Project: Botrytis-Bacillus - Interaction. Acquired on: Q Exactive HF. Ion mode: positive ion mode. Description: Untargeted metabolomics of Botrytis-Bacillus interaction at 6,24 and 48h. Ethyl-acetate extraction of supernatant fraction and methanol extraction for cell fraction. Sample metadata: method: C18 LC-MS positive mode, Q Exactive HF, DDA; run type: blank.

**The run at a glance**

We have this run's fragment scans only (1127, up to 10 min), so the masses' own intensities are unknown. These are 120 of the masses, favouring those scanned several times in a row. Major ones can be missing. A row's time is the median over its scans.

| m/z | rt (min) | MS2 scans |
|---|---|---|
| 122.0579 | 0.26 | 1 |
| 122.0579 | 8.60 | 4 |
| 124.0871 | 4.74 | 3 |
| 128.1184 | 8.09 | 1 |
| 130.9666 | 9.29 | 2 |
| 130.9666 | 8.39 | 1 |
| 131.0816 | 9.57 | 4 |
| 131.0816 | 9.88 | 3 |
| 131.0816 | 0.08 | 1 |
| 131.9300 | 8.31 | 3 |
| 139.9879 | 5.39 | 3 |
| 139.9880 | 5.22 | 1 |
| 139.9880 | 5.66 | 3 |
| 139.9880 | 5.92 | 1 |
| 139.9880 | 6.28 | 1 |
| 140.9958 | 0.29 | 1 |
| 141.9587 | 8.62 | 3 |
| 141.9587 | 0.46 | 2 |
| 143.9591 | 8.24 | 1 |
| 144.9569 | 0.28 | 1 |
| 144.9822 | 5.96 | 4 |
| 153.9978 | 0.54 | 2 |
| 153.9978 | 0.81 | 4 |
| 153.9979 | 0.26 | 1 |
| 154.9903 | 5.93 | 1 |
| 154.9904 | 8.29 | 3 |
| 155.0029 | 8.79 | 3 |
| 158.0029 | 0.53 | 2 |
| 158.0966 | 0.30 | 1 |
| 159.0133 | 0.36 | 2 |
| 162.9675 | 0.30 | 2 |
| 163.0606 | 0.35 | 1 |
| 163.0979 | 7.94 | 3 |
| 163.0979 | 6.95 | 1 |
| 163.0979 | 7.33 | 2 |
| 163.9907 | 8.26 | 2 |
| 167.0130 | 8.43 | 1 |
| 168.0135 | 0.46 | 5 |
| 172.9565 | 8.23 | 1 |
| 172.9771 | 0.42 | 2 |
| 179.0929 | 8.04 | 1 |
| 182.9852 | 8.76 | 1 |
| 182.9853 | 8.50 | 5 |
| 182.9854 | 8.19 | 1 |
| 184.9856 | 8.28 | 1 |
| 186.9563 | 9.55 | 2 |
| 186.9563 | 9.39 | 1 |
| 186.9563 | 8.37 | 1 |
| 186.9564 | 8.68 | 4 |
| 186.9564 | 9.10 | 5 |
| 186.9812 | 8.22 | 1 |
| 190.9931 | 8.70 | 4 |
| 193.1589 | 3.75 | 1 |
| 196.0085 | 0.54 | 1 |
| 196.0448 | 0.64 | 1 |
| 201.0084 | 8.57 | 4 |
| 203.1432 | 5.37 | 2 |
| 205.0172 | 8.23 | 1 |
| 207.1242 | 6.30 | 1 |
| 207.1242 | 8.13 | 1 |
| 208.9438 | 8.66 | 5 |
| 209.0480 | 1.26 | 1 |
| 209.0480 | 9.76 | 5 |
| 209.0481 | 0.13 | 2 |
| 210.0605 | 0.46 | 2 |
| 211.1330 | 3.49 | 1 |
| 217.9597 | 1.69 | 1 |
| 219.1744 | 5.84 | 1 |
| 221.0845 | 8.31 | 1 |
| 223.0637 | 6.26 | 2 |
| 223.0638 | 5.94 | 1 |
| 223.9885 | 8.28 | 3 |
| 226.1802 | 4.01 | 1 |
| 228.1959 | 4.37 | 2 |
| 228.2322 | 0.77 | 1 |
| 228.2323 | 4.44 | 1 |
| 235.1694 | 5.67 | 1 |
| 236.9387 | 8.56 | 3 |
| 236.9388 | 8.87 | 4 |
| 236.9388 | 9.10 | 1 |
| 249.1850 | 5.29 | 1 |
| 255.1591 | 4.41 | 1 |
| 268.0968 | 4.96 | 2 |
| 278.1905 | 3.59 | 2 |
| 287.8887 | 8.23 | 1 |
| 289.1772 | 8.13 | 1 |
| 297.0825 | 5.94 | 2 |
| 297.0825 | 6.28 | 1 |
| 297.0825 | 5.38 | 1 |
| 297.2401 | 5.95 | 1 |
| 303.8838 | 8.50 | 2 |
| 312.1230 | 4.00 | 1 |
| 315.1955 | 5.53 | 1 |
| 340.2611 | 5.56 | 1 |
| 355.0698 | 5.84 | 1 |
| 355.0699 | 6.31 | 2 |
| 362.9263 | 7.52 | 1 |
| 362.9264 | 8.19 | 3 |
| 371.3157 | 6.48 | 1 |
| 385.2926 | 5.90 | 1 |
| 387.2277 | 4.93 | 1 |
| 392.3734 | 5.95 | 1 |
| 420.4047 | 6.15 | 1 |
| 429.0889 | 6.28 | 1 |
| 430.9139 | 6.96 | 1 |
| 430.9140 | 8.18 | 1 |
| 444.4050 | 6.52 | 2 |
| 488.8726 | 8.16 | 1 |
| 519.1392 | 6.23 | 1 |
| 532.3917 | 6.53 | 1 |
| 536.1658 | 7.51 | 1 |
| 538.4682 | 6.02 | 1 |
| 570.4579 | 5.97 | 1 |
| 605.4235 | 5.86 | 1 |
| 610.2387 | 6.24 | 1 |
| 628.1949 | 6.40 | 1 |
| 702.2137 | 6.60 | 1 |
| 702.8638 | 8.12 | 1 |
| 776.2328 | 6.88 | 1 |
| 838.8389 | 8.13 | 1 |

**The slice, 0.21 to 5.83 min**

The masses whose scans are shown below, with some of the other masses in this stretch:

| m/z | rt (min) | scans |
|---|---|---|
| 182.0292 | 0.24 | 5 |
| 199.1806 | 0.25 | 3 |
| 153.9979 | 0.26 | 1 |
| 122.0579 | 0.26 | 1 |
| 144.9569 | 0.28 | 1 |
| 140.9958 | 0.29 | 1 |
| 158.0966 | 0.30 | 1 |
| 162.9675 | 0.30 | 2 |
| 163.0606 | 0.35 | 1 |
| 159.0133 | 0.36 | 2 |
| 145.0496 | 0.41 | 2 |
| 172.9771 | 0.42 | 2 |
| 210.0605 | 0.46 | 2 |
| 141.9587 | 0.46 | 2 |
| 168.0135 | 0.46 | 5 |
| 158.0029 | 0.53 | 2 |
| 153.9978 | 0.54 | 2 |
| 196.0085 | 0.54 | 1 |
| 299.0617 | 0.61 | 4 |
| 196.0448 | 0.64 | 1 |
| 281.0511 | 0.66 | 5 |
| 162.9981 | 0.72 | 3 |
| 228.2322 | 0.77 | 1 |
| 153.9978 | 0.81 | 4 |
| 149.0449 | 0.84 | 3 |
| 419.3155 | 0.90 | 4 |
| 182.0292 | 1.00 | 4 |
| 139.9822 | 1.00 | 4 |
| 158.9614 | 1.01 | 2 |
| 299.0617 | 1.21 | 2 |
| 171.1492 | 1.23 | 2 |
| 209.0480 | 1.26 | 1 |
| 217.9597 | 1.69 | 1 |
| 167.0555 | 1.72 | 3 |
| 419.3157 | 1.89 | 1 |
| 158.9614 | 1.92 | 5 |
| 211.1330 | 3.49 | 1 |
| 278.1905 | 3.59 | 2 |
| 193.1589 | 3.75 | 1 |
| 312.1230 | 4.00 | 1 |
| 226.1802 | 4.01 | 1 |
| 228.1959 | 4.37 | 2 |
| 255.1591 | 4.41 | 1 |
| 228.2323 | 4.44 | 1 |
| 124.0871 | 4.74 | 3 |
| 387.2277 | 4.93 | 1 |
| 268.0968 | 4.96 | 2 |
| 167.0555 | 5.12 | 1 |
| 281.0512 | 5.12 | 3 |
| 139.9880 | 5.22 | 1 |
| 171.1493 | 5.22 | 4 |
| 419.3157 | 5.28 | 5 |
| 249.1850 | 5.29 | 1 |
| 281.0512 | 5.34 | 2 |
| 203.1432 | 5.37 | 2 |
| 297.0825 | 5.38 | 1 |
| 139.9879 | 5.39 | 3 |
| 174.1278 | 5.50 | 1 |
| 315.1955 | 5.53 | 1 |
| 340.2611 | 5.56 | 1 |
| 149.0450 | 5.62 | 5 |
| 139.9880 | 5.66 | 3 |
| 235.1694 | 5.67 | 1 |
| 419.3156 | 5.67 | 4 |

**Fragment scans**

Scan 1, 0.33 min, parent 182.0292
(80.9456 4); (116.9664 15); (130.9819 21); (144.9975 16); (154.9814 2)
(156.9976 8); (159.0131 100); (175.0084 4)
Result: Reads as inorganic or metal-containing ion. A better scan would help confirm this.

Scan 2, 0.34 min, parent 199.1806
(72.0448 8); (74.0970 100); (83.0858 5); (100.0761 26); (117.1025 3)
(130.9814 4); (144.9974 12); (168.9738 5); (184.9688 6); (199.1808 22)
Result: [M+H]+ of C11H22N2O; a weak lead is 3-cyclohexyl-1,1-diethylurea, CCN(CC)C(=O)NC1CCCCC1 or something close to it. Likely class: Organic carbonic acids and derivatives.
Structure candidates for C11H22N2O [M+H]+, most likely first:
- 3-cyclohexyl-1,1-diethylurea, CCN(CC)C(=O)NC1CCCCC1: 27%
- none of these: 73%
Fragment ions:
- 199.1808 C11H23N2O+ precursor
- 100.0761 C5H10NO+ (C6H13N lost)
- 83.0858 C6H11+
- 74.0970 C4H12N+
- 72.0448 C3H6NO+

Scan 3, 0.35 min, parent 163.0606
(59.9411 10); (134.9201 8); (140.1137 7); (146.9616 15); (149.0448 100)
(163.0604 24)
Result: Reads as siloxane background ion.

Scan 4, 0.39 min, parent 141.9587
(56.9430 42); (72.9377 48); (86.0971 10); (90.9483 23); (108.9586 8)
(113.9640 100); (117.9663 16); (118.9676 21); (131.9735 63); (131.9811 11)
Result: Reads as inorganic or metal-containing ion.

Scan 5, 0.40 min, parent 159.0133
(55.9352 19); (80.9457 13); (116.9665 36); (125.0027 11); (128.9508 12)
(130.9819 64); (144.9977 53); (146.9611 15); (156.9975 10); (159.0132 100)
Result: Reads as inorganic or metal-containing ion.

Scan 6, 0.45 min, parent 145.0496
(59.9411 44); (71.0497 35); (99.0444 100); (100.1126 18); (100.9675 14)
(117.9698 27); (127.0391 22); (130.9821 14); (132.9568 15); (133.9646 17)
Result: Ion formula C6H9O4+; adduct and structure open. Possibly formed in the source. Much of the strong signal is not assigned to this ion.

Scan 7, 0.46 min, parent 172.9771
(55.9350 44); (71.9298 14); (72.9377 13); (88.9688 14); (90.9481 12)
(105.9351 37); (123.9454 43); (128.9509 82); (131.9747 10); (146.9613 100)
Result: Reads as inorganic or metal-containing ion.

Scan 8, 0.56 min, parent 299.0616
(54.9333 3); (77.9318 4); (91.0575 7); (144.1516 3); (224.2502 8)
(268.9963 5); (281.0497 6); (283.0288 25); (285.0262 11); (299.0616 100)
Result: Reads as metal adduct ion.

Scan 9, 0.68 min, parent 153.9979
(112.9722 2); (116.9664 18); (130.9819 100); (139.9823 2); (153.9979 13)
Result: Reads as inorganic or metal-containing ion.

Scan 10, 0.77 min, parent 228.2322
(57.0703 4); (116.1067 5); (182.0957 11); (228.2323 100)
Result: Likely formula C14H29NO ([M+H]+, ion C14H30NO+).

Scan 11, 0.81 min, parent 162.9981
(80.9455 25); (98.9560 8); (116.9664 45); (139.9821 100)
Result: Reads as inorganic or metal-containing ion.

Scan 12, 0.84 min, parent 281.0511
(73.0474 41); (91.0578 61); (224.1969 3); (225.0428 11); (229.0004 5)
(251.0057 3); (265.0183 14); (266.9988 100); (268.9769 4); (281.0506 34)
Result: Reads as siloxane background ion.

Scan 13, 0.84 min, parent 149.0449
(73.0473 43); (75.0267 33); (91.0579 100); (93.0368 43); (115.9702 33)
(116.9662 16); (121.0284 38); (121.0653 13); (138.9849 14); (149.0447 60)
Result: No formula scored well. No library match.

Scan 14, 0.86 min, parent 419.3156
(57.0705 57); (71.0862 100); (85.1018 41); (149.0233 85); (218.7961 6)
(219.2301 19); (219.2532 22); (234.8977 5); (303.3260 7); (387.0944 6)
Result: Likely formula C26H42O4 ([M+H]+, ion C26H43O4+). Likely class: Benzene and substituted derivatives.
Fragment ions:
- 149.0233 C8H5O3+
- 85.1018 C6H13+
- 71.0862 C5H11+
- 57.0705 C4H9+

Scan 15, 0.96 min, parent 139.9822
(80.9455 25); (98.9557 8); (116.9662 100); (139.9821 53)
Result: Reads as inorganic or metal-containing ion.

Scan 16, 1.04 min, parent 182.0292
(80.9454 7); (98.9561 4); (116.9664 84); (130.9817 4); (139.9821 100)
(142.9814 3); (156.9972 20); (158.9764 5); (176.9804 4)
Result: Reads as inorganic or metal-containing ion.

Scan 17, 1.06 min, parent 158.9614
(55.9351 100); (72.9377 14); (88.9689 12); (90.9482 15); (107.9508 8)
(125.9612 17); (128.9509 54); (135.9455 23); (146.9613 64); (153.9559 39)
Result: Reads as salt cluster ion.

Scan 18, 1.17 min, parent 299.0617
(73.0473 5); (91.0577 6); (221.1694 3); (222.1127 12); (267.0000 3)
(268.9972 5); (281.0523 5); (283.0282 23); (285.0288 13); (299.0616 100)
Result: Reads as metal adduct ion.

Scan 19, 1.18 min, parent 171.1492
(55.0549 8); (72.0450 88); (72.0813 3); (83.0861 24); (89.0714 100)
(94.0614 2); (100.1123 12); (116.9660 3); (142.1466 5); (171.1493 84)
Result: Likely formula C9H18N2O ([M+H]+, ion C9H19N2O+).
Structure candidates for C9H18N2O [M+H]+, most likely first:
- 3-Cyclohexyl-1,1-dimethylurea, CN(C)C(=O)NC1CCCCC1: 28%
- none of these: 72%
Fragment ions:
- 171.1493 C9H19N2O+ precursor
- 100.1123 C6H14N+ (C3H5NO lost)
- 89.0714 C3H9N2O+ (C6H10 lost)
- 83.0861 C6H11+ (C3H8N2O lost)
- 72.0450 C3H6NO+ (C6H13N lost)
- 55.0549 C4H7+

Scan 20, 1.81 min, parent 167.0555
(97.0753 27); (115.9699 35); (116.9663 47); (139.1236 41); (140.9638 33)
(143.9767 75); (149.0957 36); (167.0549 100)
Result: Reads as inorganic or metal-containing ion. A better scan would help confirm this.

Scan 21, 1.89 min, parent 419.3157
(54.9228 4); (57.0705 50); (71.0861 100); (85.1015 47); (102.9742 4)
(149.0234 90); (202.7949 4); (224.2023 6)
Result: Likely formula C26H42O4 ([M+H]+, ion C26H43O4+). Likely class: Benzene and substituted derivatives.
Fragment ions:
- 149.0234 C8H5O3+
- 85.1015 C6H13+
- 71.0861 C5H11+
- 57.0705 C4H9+

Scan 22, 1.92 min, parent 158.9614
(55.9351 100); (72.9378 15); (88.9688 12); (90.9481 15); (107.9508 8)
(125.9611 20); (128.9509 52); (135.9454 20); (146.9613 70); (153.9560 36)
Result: Reads as salt cluster ion.

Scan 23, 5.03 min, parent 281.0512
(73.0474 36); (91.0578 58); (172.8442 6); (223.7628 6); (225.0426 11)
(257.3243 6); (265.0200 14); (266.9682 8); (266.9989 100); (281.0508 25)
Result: Reads as siloxane background ion.

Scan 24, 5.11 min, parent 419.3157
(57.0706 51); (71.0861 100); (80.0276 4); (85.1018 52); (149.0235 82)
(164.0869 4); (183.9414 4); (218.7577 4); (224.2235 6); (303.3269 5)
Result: Likely formula C26H42O4 ([M+H]+, ion C26H43O4+). Likely class: Benzene and substituted derivatives.
Fragment ions:
- 149.0235 C8H5O3+
- 85.1018 C6H13+
- 71.0861 C5H11+
- 57.0706 C4H9+

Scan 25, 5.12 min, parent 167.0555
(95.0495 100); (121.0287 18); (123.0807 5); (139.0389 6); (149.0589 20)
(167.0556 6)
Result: No formula scored well. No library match.

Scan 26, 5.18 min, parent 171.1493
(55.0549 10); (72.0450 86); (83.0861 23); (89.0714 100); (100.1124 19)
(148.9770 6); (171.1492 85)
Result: Likely formula C9H18N2O ([M+H]+, ion C9H19N2O+).
Structure candidates for C9H18N2O [M+H]+, most likely first:
- 3-Cyclohexyl-1,1-dimethylurea, CN(C)C(=O)NC1CCCCC1: 28%
- none of these: 72%
Fragment ions:
- 171.1492 C9H19N2O+ precursor
- 100.1124 C6H14N+ (C3H5NO lost)
- 89.0714 C3H9N2O+ (C6H10 lost)
- 83.0861 C6H11+ (C3H8N2O lost)
- 72.0450 C3H6NO+ (C6H13N lost)
- 55.0549 C4H7+

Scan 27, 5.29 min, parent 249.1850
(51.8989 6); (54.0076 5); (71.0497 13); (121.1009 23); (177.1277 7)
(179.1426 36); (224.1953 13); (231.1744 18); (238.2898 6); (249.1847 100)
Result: Likely formula C16H24O2 ([M+H]+, ion C16H25O2+).
Fragment ions:
- 249.1847 C16H25O2+ precursor
- 231.1744 C16H23O+ (H2O lost)
- 179.1426 C12H19O+ (C4H6O lost)
- 177.1277 C12H17O+ (C4H8O lost)
- 121.1009 C9H13+
- 71.0497 C4H7O+

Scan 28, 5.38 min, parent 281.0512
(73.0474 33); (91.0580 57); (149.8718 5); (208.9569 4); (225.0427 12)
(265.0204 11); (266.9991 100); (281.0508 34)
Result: Reads as siloxane background ion.

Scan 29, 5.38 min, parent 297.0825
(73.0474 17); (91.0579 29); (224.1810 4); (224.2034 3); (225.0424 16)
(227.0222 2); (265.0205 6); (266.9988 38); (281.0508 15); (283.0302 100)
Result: Likely iron adduct ion: FeC10H25O4S+.

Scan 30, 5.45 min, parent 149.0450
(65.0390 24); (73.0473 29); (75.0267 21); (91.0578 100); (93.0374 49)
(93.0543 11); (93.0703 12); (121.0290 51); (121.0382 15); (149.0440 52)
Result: No formula scored well. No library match.

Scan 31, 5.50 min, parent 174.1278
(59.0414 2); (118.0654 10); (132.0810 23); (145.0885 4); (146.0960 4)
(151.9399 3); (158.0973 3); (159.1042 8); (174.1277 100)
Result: [M+H]+ of C12H15N; best candidate, uncertain: 2,2,4-Trimethyl-1,2-dihydroquinoline, CC1=CC(C)(C)Nc2ccccc21. Likely class: Quinolines and derivatives.
Structure candidates for C12H15N [M+H]+, most likely first:
- 2,2,4-Trimethyl-1,2-dihydroquinoline, CC1=CC(C)(C)Nc2ccccc21: 65%
- none of these: 35%
Fragment ions:
- 174.1277 C12H16N+ precursor
- 159.1042 C11H13N+•
- 158.0973 C11H12N+ (CH4 lost)
- 146.0960 C10H12N+ (C2H4 lost)
- 145.0885 C10H11N+•
- 132.0810 C9H10N+ (C3H6 lost)
- 118.0654 C8H8N+ (C4H8 lost)

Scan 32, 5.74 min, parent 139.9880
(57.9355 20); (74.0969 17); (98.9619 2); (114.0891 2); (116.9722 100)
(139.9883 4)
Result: Reads as inorganic or metal-containing ion. A better scan would help confirm this.

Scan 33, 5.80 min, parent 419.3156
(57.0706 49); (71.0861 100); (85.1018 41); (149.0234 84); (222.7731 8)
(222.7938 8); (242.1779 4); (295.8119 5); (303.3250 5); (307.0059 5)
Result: Likely formula C26H42O4 ([M+H]+, ion C26H43O4+). Likely class: Benzene and substituted derivatives.
Fragment ions:
- 149.0234 C8H5O3+
- 85.1018 C6H13+
- 71.0861 C5H11+
- 57.0706 C4H9+

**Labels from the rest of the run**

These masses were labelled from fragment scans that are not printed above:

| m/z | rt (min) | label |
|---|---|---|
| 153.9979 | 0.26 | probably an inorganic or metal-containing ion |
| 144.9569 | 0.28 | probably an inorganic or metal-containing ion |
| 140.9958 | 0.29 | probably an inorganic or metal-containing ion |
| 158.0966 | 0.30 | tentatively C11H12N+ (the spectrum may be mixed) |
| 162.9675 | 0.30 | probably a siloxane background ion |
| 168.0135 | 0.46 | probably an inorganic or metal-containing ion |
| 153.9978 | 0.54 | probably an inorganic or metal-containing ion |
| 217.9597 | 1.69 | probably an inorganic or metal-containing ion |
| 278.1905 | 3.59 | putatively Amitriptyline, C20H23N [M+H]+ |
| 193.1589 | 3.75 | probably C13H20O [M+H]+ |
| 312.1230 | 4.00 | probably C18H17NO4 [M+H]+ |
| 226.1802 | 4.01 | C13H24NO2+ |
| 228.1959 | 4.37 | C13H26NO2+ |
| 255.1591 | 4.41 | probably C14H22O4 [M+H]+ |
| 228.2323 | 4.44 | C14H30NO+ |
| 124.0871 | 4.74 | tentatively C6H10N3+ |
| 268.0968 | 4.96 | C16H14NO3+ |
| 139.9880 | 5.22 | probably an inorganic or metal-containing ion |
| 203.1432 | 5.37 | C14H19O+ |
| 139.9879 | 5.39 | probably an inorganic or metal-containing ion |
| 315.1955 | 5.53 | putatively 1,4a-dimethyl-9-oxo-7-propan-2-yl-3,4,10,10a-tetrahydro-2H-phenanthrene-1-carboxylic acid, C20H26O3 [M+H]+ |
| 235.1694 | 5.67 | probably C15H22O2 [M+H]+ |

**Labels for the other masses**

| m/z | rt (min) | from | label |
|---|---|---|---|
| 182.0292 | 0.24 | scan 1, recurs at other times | probably an inorganic or metal-containing ion (perhaps background, or a peak's tail) |
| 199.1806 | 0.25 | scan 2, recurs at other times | tentatively 3-cyclohexyl-1,1-diethylurea or an isomer, C11H22N2O [M+H]+ (perhaps background, or a peak's tail) |
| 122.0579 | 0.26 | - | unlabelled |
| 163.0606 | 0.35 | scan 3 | probably a siloxane background ion |
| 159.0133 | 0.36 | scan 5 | probably an inorganic or metal-containing ion |
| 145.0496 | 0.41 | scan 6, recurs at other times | probably C6H9O4+ (the spectrum may be mixed) (perhaps background, or a peak's tail) |
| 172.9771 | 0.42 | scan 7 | probably an inorganic or metal-containing ion |
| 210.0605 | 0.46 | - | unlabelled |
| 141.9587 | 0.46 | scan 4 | probably an inorganic or metal-containing ion |
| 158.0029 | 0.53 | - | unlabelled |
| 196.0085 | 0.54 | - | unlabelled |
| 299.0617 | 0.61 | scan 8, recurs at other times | probably a metal adduct ion (perhaps background, or a peak's tail) |
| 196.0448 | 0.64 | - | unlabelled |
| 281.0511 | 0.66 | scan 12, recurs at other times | probably a siloxane background ion (perhaps background, or a peak's tail) |
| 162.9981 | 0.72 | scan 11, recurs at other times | probably an inorganic or metal-containing ion (perhaps background, or a peak's tail) |
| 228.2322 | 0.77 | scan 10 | probably C14H29NO [M+H]+ |
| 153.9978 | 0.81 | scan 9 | probably an inorganic or metal-containing ion |
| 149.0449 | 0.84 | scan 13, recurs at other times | unlabelled (perhaps background, or a peak's tail) |
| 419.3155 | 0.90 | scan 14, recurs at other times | probably C26H42O4 [M+H]+ (perhaps background, or a peak's tail) |
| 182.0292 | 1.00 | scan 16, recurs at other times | probably an inorganic or metal-containing ion (perhaps background, or a peak's tail) |
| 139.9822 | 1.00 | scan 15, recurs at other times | probably an inorganic or metal-containing ion (perhaps background, or a peak's tail) |
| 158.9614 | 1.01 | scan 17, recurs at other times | probably a salt cluster ion (perhaps background, or a peak's tail) |
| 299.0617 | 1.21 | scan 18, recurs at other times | probably a metal adduct ion (perhaps background, or a peak's tail) |
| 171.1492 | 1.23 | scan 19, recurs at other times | probably C9H18N2O [M+H]+ (perhaps background, or a peak's tail) |
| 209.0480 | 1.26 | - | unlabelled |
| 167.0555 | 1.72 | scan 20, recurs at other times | probably an inorganic or metal-containing ion (perhaps background, or a peak's tail) |
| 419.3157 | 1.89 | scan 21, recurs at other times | probably C26H42O4 [M+H]+ (perhaps background, or a peak's tail) |
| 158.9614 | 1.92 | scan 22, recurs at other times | probably a salt cluster ion (perhaps background, or a peak's tail) |
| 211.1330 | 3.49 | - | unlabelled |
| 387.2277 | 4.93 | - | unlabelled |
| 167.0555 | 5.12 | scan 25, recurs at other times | unlabelled (perhaps background, or a peak's tail) |
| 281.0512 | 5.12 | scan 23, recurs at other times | probably a siloxane background ion (perhaps background, or a peak's tail) |
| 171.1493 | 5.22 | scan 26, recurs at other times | probably C9H18N2O [M+H]+ (perhaps background, or a peak's tail) |
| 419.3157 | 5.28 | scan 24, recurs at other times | probably C26H42O4 [M+H]+ (perhaps background, or a peak's tail) |
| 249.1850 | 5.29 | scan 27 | probably C16H24O2 [M+H]+ |
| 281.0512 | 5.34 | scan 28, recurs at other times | probably a siloxane background ion (perhaps background, or a peak's tail) |
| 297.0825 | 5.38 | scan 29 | probably an iron adduct ion |
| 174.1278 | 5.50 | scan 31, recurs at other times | tentatively 2,2,4-Trimethyl-1,2-dihydroquinoline, C12H15N [M+H]+, usually a lab contaminant (perhaps background, or a peak's tail) |
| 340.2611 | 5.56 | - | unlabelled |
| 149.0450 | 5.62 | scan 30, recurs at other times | unlabelled (perhaps background, or a peak's tail) |
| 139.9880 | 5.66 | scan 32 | probably an inorganic or metal-containing ion |
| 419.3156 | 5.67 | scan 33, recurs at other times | probably C26H42O4 [M+H]+ (perhaps background, or a peak's tail) |